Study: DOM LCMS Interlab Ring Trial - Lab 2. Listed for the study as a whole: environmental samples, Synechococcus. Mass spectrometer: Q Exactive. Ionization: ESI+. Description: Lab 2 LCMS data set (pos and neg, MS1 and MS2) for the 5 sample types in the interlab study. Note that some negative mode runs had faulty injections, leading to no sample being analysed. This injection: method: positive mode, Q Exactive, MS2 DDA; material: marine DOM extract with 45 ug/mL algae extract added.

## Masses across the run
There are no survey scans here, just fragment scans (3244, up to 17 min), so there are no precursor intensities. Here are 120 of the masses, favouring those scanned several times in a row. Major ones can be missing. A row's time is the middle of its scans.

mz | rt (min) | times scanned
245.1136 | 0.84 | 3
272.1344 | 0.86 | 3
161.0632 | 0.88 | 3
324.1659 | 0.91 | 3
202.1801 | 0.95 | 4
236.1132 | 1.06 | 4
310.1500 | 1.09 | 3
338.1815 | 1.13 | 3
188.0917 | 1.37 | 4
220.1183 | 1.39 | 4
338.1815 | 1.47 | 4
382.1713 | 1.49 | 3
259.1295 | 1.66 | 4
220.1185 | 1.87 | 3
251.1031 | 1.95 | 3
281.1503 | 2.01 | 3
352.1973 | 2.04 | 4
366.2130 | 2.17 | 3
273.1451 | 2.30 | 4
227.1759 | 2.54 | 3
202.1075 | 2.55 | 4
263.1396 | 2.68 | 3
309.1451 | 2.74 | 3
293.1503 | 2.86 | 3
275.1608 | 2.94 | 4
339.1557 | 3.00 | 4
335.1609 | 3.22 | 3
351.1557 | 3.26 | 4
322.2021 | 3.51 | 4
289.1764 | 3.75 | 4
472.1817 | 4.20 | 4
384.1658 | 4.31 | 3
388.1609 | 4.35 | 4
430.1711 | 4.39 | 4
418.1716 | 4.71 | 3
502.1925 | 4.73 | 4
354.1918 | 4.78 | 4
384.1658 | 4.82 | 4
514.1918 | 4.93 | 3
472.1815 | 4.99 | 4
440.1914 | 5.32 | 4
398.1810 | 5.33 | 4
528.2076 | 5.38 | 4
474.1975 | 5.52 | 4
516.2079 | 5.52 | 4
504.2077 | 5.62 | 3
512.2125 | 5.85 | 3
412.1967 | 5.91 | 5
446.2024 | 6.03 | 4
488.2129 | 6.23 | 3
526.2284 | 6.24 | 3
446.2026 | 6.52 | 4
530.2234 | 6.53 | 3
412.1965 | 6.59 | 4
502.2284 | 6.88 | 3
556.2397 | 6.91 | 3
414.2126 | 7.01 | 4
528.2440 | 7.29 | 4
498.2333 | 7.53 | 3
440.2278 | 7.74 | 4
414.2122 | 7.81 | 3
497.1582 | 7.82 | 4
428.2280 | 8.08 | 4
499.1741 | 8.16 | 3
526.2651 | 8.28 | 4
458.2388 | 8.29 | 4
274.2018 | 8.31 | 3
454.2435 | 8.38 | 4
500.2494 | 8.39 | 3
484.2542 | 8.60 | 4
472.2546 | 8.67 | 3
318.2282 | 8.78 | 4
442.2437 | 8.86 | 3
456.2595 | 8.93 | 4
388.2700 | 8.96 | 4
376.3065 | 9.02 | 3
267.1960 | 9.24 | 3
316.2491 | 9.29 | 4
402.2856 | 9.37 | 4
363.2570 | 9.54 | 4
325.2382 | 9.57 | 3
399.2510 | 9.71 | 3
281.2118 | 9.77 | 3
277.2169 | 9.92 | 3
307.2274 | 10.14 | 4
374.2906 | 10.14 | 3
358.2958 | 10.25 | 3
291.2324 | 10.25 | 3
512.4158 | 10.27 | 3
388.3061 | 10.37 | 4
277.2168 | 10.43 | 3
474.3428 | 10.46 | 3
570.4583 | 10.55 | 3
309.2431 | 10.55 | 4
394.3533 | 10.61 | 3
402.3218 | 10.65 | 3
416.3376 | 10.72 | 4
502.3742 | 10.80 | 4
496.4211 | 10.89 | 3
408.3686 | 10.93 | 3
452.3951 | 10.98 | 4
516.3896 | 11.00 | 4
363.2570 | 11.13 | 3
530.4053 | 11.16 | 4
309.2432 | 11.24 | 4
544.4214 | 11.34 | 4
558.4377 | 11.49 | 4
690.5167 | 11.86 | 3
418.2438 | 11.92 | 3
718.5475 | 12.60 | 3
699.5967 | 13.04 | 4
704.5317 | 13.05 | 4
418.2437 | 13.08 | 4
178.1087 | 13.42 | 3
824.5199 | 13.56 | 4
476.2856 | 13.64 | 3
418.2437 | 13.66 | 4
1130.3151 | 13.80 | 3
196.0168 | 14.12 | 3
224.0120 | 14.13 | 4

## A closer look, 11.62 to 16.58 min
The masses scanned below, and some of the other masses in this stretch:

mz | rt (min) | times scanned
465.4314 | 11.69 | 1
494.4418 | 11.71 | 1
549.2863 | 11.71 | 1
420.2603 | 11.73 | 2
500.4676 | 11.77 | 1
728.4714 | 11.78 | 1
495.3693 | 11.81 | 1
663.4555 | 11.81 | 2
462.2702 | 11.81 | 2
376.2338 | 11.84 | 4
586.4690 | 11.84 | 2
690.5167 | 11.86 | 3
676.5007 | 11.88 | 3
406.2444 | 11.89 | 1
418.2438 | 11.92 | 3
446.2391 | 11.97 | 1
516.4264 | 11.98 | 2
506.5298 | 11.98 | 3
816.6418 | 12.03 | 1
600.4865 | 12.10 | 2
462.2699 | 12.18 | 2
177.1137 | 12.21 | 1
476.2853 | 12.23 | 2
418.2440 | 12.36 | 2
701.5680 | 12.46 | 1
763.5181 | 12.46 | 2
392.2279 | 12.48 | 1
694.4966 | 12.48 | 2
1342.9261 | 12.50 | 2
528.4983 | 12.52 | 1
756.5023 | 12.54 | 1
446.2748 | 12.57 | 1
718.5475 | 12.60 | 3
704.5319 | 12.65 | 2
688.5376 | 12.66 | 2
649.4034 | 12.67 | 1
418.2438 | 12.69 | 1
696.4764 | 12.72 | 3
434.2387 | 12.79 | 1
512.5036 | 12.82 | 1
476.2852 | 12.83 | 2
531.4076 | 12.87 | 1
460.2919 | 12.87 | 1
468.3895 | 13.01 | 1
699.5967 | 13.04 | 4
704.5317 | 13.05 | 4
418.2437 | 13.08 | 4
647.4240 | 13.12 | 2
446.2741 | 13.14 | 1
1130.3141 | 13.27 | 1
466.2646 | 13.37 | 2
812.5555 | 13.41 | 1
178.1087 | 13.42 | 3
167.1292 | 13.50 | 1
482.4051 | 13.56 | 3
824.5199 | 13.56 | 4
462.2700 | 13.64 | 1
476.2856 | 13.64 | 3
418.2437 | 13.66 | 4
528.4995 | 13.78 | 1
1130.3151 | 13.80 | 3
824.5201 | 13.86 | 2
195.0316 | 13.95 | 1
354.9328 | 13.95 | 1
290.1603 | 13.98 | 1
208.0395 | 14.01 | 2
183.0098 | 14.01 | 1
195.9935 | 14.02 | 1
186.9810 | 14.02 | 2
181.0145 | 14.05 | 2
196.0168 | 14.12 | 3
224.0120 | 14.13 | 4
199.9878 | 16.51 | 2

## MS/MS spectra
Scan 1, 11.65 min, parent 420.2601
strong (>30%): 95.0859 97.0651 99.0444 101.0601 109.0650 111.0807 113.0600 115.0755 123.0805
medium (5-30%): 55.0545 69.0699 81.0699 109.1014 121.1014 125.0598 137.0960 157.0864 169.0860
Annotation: C20H38NO8+; most likely C20H34O8 as [M+NH4]+. No structure assigned. Confidence 0.93.
Peak assignments:
55.0545: C4H7+
69.0699: C5H9+
81.0699: C6H9+
95.0859: C7H11+
97.0651: C6H9O+
99.0444: C5H7O2+
101.0601: C5H9O2+
109.0650: C7H9O+
109.1014: C8H13+
111.0807: C7H11O+
113.0600: C6H9O2+
115.0755: C6H11O2+
121.1014: C9H13+
125.0598: C7H9O2+
137.0960: C9H13O+
157.0864: C8H13O3+
169.0860: C9H13O3+

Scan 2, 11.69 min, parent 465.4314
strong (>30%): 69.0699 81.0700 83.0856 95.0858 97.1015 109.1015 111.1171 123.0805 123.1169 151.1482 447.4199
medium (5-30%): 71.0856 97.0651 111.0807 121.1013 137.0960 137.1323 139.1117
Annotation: The ion is C30H57O3+. Confidence 0.97. Class: Fatty Acyls.
Peak assignments:
69.0699: C5H9+
71.0856: C5H11+
81.0700: C6H9+
83.0856: C6H11+
95.0858: C7H11+
97.0651: C6H9O+
97.1015: C7H13+
109.1015: C8H13+
111.0807: C7H11O+
111.1171: C8H15+
121.1013: C9H13+
123.1169: C9H15+
137.0960: C9H13O+
137.1323: C10H17+
139.1117: C9H15O+
151.1482: C11H19+
447.4199: C30H55O2+

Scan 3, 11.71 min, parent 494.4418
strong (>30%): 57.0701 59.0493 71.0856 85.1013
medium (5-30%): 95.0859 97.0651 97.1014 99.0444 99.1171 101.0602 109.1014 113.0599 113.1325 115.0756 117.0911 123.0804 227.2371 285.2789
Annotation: C27H60NO6+; most likely C27H56O6 as [M+NH4]+. No structure assigned. Confidence 0.95. Class: Organooxygen compounds.
Peak assignments:
57.0701: C4H9+
59.0493: C3H7O+
71.0856: C5H11+
85.1013: C6H13+
95.0859: C7H11+
97.0651: C6H9O+
97.1014: C7H13+
99.0444: C5H7O2+
99.1171: C7H15+
101.0602: C5H9O2+
109.1014: C8H13+
113.0599: C6H9O2+
113.1325: C8H17+
115.0756: C6H11O2+
117.0911: C6H13O2+
227.2371: C15H31O+
Structure candidates for C27H56O6 [M+NH4]+, most likely first:
0.19 CCCCCCCCCCCCOCC(C)OCC(C)OCC(C)OCC(C)OCC(C)O (in silico)
0.12 CCCCCCCCCCCCOC(C)COC(C)COC(C)COC(C)COC(C)CO
0.69 not listed

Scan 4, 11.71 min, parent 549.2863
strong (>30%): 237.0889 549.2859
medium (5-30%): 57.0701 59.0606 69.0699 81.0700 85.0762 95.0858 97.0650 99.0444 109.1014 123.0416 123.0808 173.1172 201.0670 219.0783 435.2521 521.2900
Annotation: Losses from the precursor: CO to 521.2900. Low-mass fragments fit 109.1014 C8H13+, 99.0444 C5H7O2+, 97.0650 C6H9O+, 95.0858 C7H11+, 85.0762 C4H9N2+, 81.0700 C6H9+, 69.0699 C5H9+, 59.0606 C2H7N2+, 57.0701 C4H9+.

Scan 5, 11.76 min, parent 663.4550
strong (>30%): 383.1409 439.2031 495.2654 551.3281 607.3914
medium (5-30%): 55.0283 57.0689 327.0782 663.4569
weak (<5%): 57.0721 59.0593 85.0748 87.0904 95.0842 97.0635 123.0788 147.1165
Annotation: [M+H]+ of C42H63O4P. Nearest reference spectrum Tris(2,4-di-tert-butylphenyl)phosphate, CC(C)(C)c1ccc(OP(=O)(Oc2ccc(C(C)(C)C)cc2C(C)(C)C)Oc2ccc(C(C)(C)C)cc2C(C)(C)C)c(C(C)(C)C)c1; the fit is partial, so an isomer is as likely. Belongs to Organic acids and derivatives / Organic phosphoric acids and derivatives.
Peak assignments:
383.1409: C22H24O4P+
439.2031: C26H32O4P+
495.2654: C30H40O4P+
551.3281: C34H48O4P+
607.3914: C38H56O4P+
663.4569: C42H64O4P+ precursor

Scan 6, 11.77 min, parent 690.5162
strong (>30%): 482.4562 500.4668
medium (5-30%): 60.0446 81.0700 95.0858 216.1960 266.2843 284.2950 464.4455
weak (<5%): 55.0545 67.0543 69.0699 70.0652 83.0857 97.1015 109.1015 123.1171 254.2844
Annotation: Probably HexCer 31:1;O4, C37H71NO10, as [M+H]+. Confidence 0.80.
Peak assignments:
60.0446: C2H6NO+
67.0543: C5H7+
81.0700: C6H9+
83.0857: C6H11+
95.0858: C7H11+
97.1015: C7H13+
109.1015: C8H13+
216.1960: C12H26NO2+
254.2844: C17H36N+
266.2843: C18H36N+
284.2950: C18H38NO+
464.4455: C30H58NO2+
482.4562: C30H60NO3+
500.4668: C30H62NO4+

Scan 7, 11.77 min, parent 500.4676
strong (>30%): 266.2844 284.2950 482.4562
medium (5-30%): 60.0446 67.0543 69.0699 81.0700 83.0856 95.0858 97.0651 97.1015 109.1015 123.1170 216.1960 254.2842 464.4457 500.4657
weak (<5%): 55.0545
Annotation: The ion is C30H62NO4+. Confidence 1.00. Class: Sphingolipids.
Peak assignments:
55.0545: C4H7+
60.0446: C2H6NO+
67.0543: C5H7+
69.0699: C5H9+
81.0700: C6H9+
83.0856: C6H11+
95.0858: C7H11+
97.0651: C6H9O+
97.1015: C7H13+
109.1015: C8H13+
123.1170: C9H15+
216.1960: C12H26NO2+
254.2842: C17H36N+
266.2844: C18H36N+
284.2950: C18H38NO+
464.4457: C30H58NO2+
482.4562: C30H60NO3+
500.4657: C30H62NO4+ precursor

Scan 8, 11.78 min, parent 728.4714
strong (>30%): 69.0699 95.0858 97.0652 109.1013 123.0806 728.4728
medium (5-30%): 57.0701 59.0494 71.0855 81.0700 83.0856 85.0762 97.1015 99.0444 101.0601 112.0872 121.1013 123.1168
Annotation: Elutes with scan 6, and the two masses fit one molecule, C37H71NO10, as [M+H]+ there and [M+K]+ here. Tentatively the lipid HexCer 31:1;O4 (C37H71NO10, [M+K]+). This ion alone may not settle the call. Confidence 0.68.
Peak assignments:
57.0701: C4H9+
59.0494: C3H7O+
69.0699: C5H9+
71.0855: C5H11+
81.0700: C6H9+
83.0856: C6H11+
95.0858: C7H11+
97.0652: C6H9O+
97.1015: C7H13+
99.0444: C5H7O2+
101.0601: C5H9O2+
109.1013: C8H13+
121.1013: C9H13+
123.1168: C9H15+
728.4728: C37H71KNO10+ precursor

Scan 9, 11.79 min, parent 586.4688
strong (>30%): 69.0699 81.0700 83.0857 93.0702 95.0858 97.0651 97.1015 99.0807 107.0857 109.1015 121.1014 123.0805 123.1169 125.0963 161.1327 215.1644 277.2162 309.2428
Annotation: C33H64NO7+; most likely C33H60O7 as [M+NH4]+. No structure assigned. Confidence 0.96.
Peak assignments:
69.0699: C5H9+
81.0700: C6H9+
83.0857: C6H11+
93.0702: C7H9+
95.0858: C7H11+
97.0651: C6H9O+
97.1015: C7H13+
99.0807: C6H11O+
107.0857: C8H11+
109.1015: C8H13+
121.1014: C9H13+
123.1169: C9H15+
125.0963: C8H13O+
161.1327: C12H17+
215.1644: C12H23O3+
277.2162: C18H29O2+
309.2428: C19H33O3+

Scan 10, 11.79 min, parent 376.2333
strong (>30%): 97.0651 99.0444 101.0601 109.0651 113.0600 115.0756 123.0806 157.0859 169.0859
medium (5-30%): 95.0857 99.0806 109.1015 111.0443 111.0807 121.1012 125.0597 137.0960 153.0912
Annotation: C18H34NO7+; most likely C18H30O7 as [M+NH4]+. No structure assigned. Confidence 0.95.
Peak assignments:
95.0857: C7H11+
97.0651: C6H9O+
99.0444: C5H7O2+
99.0806: C6H11O+
101.0601: C5H9O2+
109.0651: C7H9O+
109.1015: C8H13+
111.0443: C6H7O2+
111.0807: C7H11O+
113.0600: C6H9O2+
115.0756: C6H11O2+
121.1012: C9H13+
125.0597: C7H9O2+
137.0960: C9H13O+
153.0912: C9H13O2+
157.0859: C8H13O3+
169.0859: C9H13O3+

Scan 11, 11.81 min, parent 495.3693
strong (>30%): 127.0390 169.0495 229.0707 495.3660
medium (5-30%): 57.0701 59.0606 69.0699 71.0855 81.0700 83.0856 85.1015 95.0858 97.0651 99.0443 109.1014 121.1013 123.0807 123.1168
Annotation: Ion formula probably C29H51O6+. Confidence 0.52.
Peak assignments:
57.0701: C4H9+
69.0699: C5H9+
71.0855: C5H11+
81.0700: C6H9+
83.0856: C6H11+
85.1015: C6H13+
95.0858: C7H11+
97.0651: C6H9O+
99.0443: C5H7O2+
109.1014: C8H13+
121.1013: C9H13+
123.1168: C9H15+
127.0390: C6H7O3+
169.0495: C8H9O4+
229.0707: C10H13O6+
495.3660: C29H51O6+ precursor

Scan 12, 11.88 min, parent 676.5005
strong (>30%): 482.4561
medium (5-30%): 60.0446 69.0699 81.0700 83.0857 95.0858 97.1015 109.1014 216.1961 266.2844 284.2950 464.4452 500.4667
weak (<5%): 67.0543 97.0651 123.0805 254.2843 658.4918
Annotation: C36H70NO10+; most likely C36H69NO10 as [M+H]+. No structure assigned. Confidence 0.96.
Peak assignments:
60.0446: C2H6NO+
67.0543: C5H7+
69.0699: C5H9+
81.0700: C6H9+
83.0857: C6H11+
95.0858: C7H11+
97.1015: C7H13+
109.1014: C8H13+
216.1961: C12H26NO2+
254.2843: C17H36N+
266.2844: C18H36N+
284.2950: C18H38NO+
464.4452: C30H58NO2+
482.4561: C30H60NO3+
500.4667: C30H62NO4+
Structure candidates for C36H69NO10 [M+H]+, most likely first:
0.19 CCCCCCCCCCCCCCCC(O)C(COC1OC(C(=O)O)C(O)C(O)C1O)NC(=O)C(O)CCCCCCCCCC (in silico)
0.81 not listed

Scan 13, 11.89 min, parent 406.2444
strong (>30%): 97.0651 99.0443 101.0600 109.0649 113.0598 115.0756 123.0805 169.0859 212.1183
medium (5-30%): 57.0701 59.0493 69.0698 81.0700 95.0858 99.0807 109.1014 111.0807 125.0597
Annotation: C19H36NO8+; most likely C19H32O8 as [M+NH4]+. No structure assigned. Confidence 0.90.
Peak assignments:
57.0701: C4H9+
59.0493: C3H7O+
69.0698: C5H9+
81.0700: C6H9+
95.0858: C7H11+
97.0651: C6H9O+
99.0443: C5H7O2+
99.0807: C6H11O+
101.0600: C5H9O2+
109.0649: C7H9O+
109.1014: C8H13+
111.0807: C7H11O+
113.0598: C6H9O2+
115.0756: C6H11O2+
125.0597: C7H9O2+
169.0859: C9H13O3+

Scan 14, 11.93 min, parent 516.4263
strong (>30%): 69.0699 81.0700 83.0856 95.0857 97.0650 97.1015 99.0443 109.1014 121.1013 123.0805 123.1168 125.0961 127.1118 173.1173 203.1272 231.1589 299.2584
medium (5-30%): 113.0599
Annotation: C29H58NO6+; most likely C29H54O6 as [M+NH4]+. No structure assigned. Confidence 0.91.
Peak assignments:
69.0699: C5H9+
81.0700: C6H9+
83.0856: C6H11+
95.0857: C7H11+
97.0650: C6H9O+
97.1015: C7H13+
99.0443: C5H7O2+
109.1014: C8H13+
113.0599: C6H9O2+
121.1013: C9H13+
123.1168: C9H15+
125.0961: C8H13O+
127.1118: C8H15O+
173.1173: C9H17O3+
203.1272: C10H19O4+
231.1589: C12H23O4+
299.2584: C18H35O3+

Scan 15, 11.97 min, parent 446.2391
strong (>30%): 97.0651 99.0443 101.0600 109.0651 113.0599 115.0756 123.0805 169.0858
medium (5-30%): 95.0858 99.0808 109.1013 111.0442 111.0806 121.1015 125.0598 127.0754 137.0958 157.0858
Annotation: C21H36NO9+; most likely C21H32O9 as [M+NH4]+. No structure assigned. Confidence 0.89.
Peak assignments:
95.0858: C7H11+
97.0651: C6H9O+
99.0443: C5H7O2+
99.0808: C6H11O+
101.0600: C5H9O2+
109.0651: C7H9O+
109.1013: C8H13+
111.0442: C6H7O2+
111.0806: C7H11O+
113.0599: C6H9O2+
115.0756: C6H11O2+
121.1015: C9H13+
125.0598: C7H9O2+
127.0754: C7H11O2+
137.0958: C9H13O+
157.0858: C8H13O3+
169.0858: C9H13O3+

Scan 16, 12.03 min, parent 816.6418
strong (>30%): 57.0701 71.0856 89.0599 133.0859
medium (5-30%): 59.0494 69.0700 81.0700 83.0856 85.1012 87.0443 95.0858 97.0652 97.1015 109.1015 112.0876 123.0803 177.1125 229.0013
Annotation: C42H90NO13+; most likely C42H86O13 as [M+NH4]+. No structure assigned. Confidence 0.74.
Peak assignments:
57.0701: C4H9+
59.0494: C3H7O+
69.0700: C5H9+
71.0856: C5H11+
81.0700: C6H9+
83.0856: C6H11+
85.1012: C6H13+
87.0443: C4H7O2+
89.0599: C4H9O2+
95.0858: C7H11+
97.0652: C6H9O+
97.1015: C7H13+
109.1015: C8H13+
133.0859: C6H13O3+
177.1125: C8H17O4+
Structure candidates for C42H86O13 [M+NH4]+, most likely first:
0.17 CCCCCCCCCCCCCCCCCCOCCOCCOCCOCCOCCOCCOCCOCCOCCOCCOCCOCCO
0.83 not listed

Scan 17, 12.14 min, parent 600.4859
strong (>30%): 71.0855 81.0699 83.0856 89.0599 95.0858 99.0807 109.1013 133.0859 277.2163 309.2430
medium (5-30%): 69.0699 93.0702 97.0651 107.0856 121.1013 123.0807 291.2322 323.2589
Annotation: Low-mass fragments fit 133.0859 C6H13O3+, 121.1013 C9H13+, 109.1013 C8H13+, 107.0856 C8H11+, 99.0807 C6H11O+, 97.0651 C6H9O+, 95.0858 C7H11+, 93.0702 C7H9+, 89.0599 C4H9O2+, 83.0856 C6H11+, 81.0699 C6H9+, 71.0855 C5H11+, 69.0699 C5H9+. Possible markers: 133.0859 (polyethylene glycol unit), 89.0599 (polyethylene glycol unit). Formula candidates: C34H66NO7+, score 0.48.

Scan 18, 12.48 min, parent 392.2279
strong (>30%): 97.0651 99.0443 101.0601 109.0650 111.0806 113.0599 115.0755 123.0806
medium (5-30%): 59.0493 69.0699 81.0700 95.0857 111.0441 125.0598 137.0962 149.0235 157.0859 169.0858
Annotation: Ion formula probably C18H34NO8+. Confidence 0.55.
Peak assignments:
59.0493: C3H7O+
69.0699: C5H9+
81.0700: C6H9+
95.0857: C7H11+
97.0651: C6H9O+
99.0443: C5H7O2+
101.0601: C5H9O2+
109.0650: C7H9O+
111.0441: C6H7O2+
111.0806: C7H11O+
113.0599: C6H9O2+
115.0755: C6H11O2+
125.0598: C7H9O2+
137.0962: C9H13O+
149.0235: C8H5O3+
157.0859: C8H13O3+
169.0858: C9H13O3+

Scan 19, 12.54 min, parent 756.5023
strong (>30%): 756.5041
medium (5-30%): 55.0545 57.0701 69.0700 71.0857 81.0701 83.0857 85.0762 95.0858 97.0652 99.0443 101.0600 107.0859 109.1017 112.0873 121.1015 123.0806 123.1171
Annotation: C39H75KNO10+; most likely C39H75NO10 as [M+K]+. No structure assigned. This ion alone may not settle the call. Confidence 0.75.
Peak assignments:
55.0545: C4H7+
57.0701: C4H9+
69.0700: C5H9+
71.0857: C5H11+
81.0701: C6H9+
83.0857: C6H11+
95.0858: C7H11+
97.0652: C6H9O+
99.0443: C5H7O2+
101.0600: C5H9O2+
107.0859: C8H11+
109.1017: C8H13+
121.1015: C9H13+
123.1171: C9H15+
756.5041: C39H75KNO10+ precursor

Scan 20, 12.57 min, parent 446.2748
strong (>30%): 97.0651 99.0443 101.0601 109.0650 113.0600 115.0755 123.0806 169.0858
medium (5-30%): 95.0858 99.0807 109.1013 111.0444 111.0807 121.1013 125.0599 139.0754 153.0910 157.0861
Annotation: C22H40NO8+; most likely C22H36O8 as [M+NH4]+. No structure assigned. Confidence 0.76.
Peak assignments:
95.0858: C7H11+
97.0651: C6H9O+
99.0443: C5H7O2+
99.0807: C6H11O+
101.0601: C5H9O2+
109.0650: C7H9O+
109.1013: C8H13+
111.0444: C6H7O2+
111.0807: C7H11O+
113.0600: C6H9O2+
115.0755: C6H11O2+
121.1013: C9H13+
125.0599: C7H9O2+
139.0754: C8H11O2+
153.0910: C9H13O2+
157.0861: C8H13O3+
169.0858: C9H13O3+

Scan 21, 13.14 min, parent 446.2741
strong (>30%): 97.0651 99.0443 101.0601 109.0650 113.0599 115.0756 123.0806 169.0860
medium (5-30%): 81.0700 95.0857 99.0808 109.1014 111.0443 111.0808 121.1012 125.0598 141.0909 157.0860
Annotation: C22H40NO8+; most likely C22H36O8 as [M+NH4]+. No structure assigned. Confidence 0.76.
Peak assignments:
81.0700: C6H9+
95.0857: C7H11+
97.0651: C6H9O+
99.0443: C5H7O2+
99.0808: C6H11O+
101.0601: C5H9O2+
109.0650: C7H9O+
109.1014: C8H13+
111.0443: C6H7O2+
111.0808: C7H11O+
113.0599: C6H9O2+
115.0756: C6H11O2+
121.1012: C9H13+
125.0598: C7H9O2+
141.0909: C8H13O2+
157.0860: C8H13O3+
169.0860: C9H13O3+

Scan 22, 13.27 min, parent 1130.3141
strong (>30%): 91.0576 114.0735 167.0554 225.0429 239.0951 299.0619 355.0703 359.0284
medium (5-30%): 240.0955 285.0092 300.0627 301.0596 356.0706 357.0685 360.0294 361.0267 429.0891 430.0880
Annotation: Likely siloxane background ion. Confidence 0.95.

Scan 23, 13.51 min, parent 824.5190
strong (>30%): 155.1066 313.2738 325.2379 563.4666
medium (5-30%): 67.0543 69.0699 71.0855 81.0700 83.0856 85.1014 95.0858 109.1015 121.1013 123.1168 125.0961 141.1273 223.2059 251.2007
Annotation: Low-mass fragments fit 155.1066 C9H15O2+, 141.1273 C9H17O+, 125.0961 C8H13O+, 123.1168 C9H15+, 121.1013 C9H13+, 109.1015 C8H13+, 95.0858 C7H11+, 85.1014 C6H13+, 83.0856 C6H11+, 81.0700 C6H9+, 71.0855 C5H11+, 69.0699 C5H9+, 67.0543 C5H7+.

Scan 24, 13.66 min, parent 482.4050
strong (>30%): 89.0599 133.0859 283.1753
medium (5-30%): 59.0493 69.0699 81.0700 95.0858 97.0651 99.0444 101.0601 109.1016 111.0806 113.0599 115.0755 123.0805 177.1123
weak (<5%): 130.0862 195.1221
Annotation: C25H56NO7+; most likely C25H52O7 as [M+NH4]+. No structure assigned. Confidence 0.83.
Peak assignments:
59.0493: C3H7O+
69.0699: C5H9+
81.0700: C6H9+
95.0858: C7H11+
97.0651: C6H9O+
99.0444: C5H7O2+
101.0601: C5H9O2+
109.1016: C8H13+
111.0806: C7H11O+
113.0599: C6H9O2+
115.0755: C6H11O2+
195.1221: C8H19O5+
283.1753: C12H27O7+
Structure candidates for C25H52O7 [M+NH4]+, most likely first:
0.13 CCCCCCCCCCCCCOCCOCCOCCOCCOCCOCCO
0.07 CCCCCCCCCCCC(C)OCCOCCOCCOCCOCCOCCO (in silico)
0.80 not listed

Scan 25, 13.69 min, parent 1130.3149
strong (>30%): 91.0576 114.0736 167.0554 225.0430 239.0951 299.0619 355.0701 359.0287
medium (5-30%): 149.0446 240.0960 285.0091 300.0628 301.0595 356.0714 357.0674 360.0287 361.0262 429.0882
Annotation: Likely siloxane background ion. Confidence 0.95.

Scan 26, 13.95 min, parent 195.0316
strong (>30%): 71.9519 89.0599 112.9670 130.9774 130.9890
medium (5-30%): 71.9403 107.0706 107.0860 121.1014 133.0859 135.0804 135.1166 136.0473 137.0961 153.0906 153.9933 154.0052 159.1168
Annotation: Low-mass fragments fit 107.0706 C4H11O3+, 89.0599 C4H9O2+. Possible markers: 89.0599 (polyethylene glycol unit).

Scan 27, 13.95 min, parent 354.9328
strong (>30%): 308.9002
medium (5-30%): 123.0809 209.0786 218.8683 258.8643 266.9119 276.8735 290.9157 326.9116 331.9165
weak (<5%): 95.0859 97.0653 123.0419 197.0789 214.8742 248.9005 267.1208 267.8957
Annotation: Likely inorganic or metal-containing ion. Confidence 0.80.

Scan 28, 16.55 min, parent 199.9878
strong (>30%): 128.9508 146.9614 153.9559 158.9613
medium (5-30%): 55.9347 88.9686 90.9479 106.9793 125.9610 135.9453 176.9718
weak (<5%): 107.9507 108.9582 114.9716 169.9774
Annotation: Likely inorganic or metal-containing ion. Confidence 0.80.

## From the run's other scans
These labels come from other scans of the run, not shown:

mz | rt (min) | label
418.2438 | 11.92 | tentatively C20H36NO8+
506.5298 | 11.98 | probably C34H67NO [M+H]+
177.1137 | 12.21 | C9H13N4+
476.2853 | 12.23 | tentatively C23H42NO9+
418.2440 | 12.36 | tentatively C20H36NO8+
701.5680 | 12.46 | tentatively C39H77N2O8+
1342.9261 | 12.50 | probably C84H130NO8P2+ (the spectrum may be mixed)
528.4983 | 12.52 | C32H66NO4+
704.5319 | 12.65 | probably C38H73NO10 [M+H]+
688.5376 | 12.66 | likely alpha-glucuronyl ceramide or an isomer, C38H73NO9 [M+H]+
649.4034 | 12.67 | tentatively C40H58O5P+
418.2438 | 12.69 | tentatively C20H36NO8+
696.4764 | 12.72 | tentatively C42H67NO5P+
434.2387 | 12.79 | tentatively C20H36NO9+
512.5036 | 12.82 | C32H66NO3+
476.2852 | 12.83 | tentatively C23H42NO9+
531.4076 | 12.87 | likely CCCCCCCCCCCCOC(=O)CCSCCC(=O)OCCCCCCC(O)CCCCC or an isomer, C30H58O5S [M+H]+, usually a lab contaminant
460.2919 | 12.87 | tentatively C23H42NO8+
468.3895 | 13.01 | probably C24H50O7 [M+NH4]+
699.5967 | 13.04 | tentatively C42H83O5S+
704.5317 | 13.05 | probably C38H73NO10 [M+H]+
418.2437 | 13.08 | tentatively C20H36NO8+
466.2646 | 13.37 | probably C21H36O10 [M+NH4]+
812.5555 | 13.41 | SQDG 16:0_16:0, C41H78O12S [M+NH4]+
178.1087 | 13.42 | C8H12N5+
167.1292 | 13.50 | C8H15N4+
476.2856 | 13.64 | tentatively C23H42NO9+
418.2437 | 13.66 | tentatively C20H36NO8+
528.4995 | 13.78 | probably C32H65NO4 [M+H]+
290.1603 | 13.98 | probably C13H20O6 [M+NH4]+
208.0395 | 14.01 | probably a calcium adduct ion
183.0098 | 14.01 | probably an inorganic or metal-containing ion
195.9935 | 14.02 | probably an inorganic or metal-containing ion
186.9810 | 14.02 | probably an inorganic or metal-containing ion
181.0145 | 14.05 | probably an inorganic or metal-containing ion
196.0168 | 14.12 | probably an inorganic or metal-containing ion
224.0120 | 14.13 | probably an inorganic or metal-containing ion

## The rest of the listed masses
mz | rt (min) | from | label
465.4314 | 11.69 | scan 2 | C30H57O3+
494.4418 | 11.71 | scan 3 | probably C27H56O6 [M+NH4]+
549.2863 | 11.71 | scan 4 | unlabelled
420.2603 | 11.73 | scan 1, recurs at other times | probably C20H34O8 [M+NH4]+ (perhaps background, or a peak's tail)
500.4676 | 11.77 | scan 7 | C30H62NO4+
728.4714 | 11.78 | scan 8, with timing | probably [M+K]+ of the molecule that gives 690.5167 (likely HexCer 31:1;O4)
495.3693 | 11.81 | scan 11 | tentatively C29H51O6+
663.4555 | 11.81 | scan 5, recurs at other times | tentatively Tris(2,4-di-tert-butylphenyl)phosphate or an isomer, C42H63O4P [M+H]+, usually a lab contaminant (perhaps background, or a peak's tail)
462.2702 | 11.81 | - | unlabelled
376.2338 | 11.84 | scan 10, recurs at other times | probably C18H30O7 [M+NH4]+ (perhaps background, or a peak's tail)
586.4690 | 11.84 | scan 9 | probably C33H60O7 [M+NH4]+
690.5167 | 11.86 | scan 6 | likely HexCer 31:1;O4, C37H71NO10 [M+H]+
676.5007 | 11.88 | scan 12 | probably C36H69NO10 [M+H]+
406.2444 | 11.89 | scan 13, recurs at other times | probably C19H32O8 [M+NH4]+ (perhaps background, or a peak's tail)
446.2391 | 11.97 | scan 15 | probably C21H32O9 [M+NH4]+
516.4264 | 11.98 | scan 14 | probably C29H54O6 [M+NH4]+
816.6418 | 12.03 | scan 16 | probably C42H86O13 [M+NH4]+
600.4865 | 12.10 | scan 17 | unlabelled
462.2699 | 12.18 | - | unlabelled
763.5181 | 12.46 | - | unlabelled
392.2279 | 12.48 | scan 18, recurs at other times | tentatively C18H34NO8+ (perhaps background, or a peak's tail)
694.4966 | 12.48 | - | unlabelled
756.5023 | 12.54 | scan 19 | probably C39H75NO10 [M+K]+
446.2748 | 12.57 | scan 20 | probably C22H36O8 [M+NH4]+
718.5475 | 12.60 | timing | probably [M+H]+ of the molecule that gives 756.5023 (C39H75NO10)
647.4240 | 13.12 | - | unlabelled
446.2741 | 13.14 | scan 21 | probably C22H36O8 [M+NH4]+
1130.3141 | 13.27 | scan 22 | probably a siloxane background ion
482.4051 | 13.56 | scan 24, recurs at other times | probably C25H52O7 [M+NH4]+ (perhaps background, or a peak's tail)
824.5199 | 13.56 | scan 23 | unlabelled
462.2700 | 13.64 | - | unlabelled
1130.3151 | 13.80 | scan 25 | probably a siloxane background ion
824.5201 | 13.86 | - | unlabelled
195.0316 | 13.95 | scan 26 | unlabelled
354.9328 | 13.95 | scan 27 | probably an inorganic or metal-containing ion
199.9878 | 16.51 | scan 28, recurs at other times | probably an inorganic or metal-containing ion (perhaps background, or a peak's tail)

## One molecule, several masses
- At 11.86 min, 2 masses probably come from one molecule, likely HexCer 31:1;O4 (C37H71NO10): 690.5167 [M+H]+ and 728.4714 [M+K]+.
- At 12.54 min, 2 masses probably come from one molecule, C39H75NO10: 756.5023 [M+K]+ and 718.5475 [M+H]+.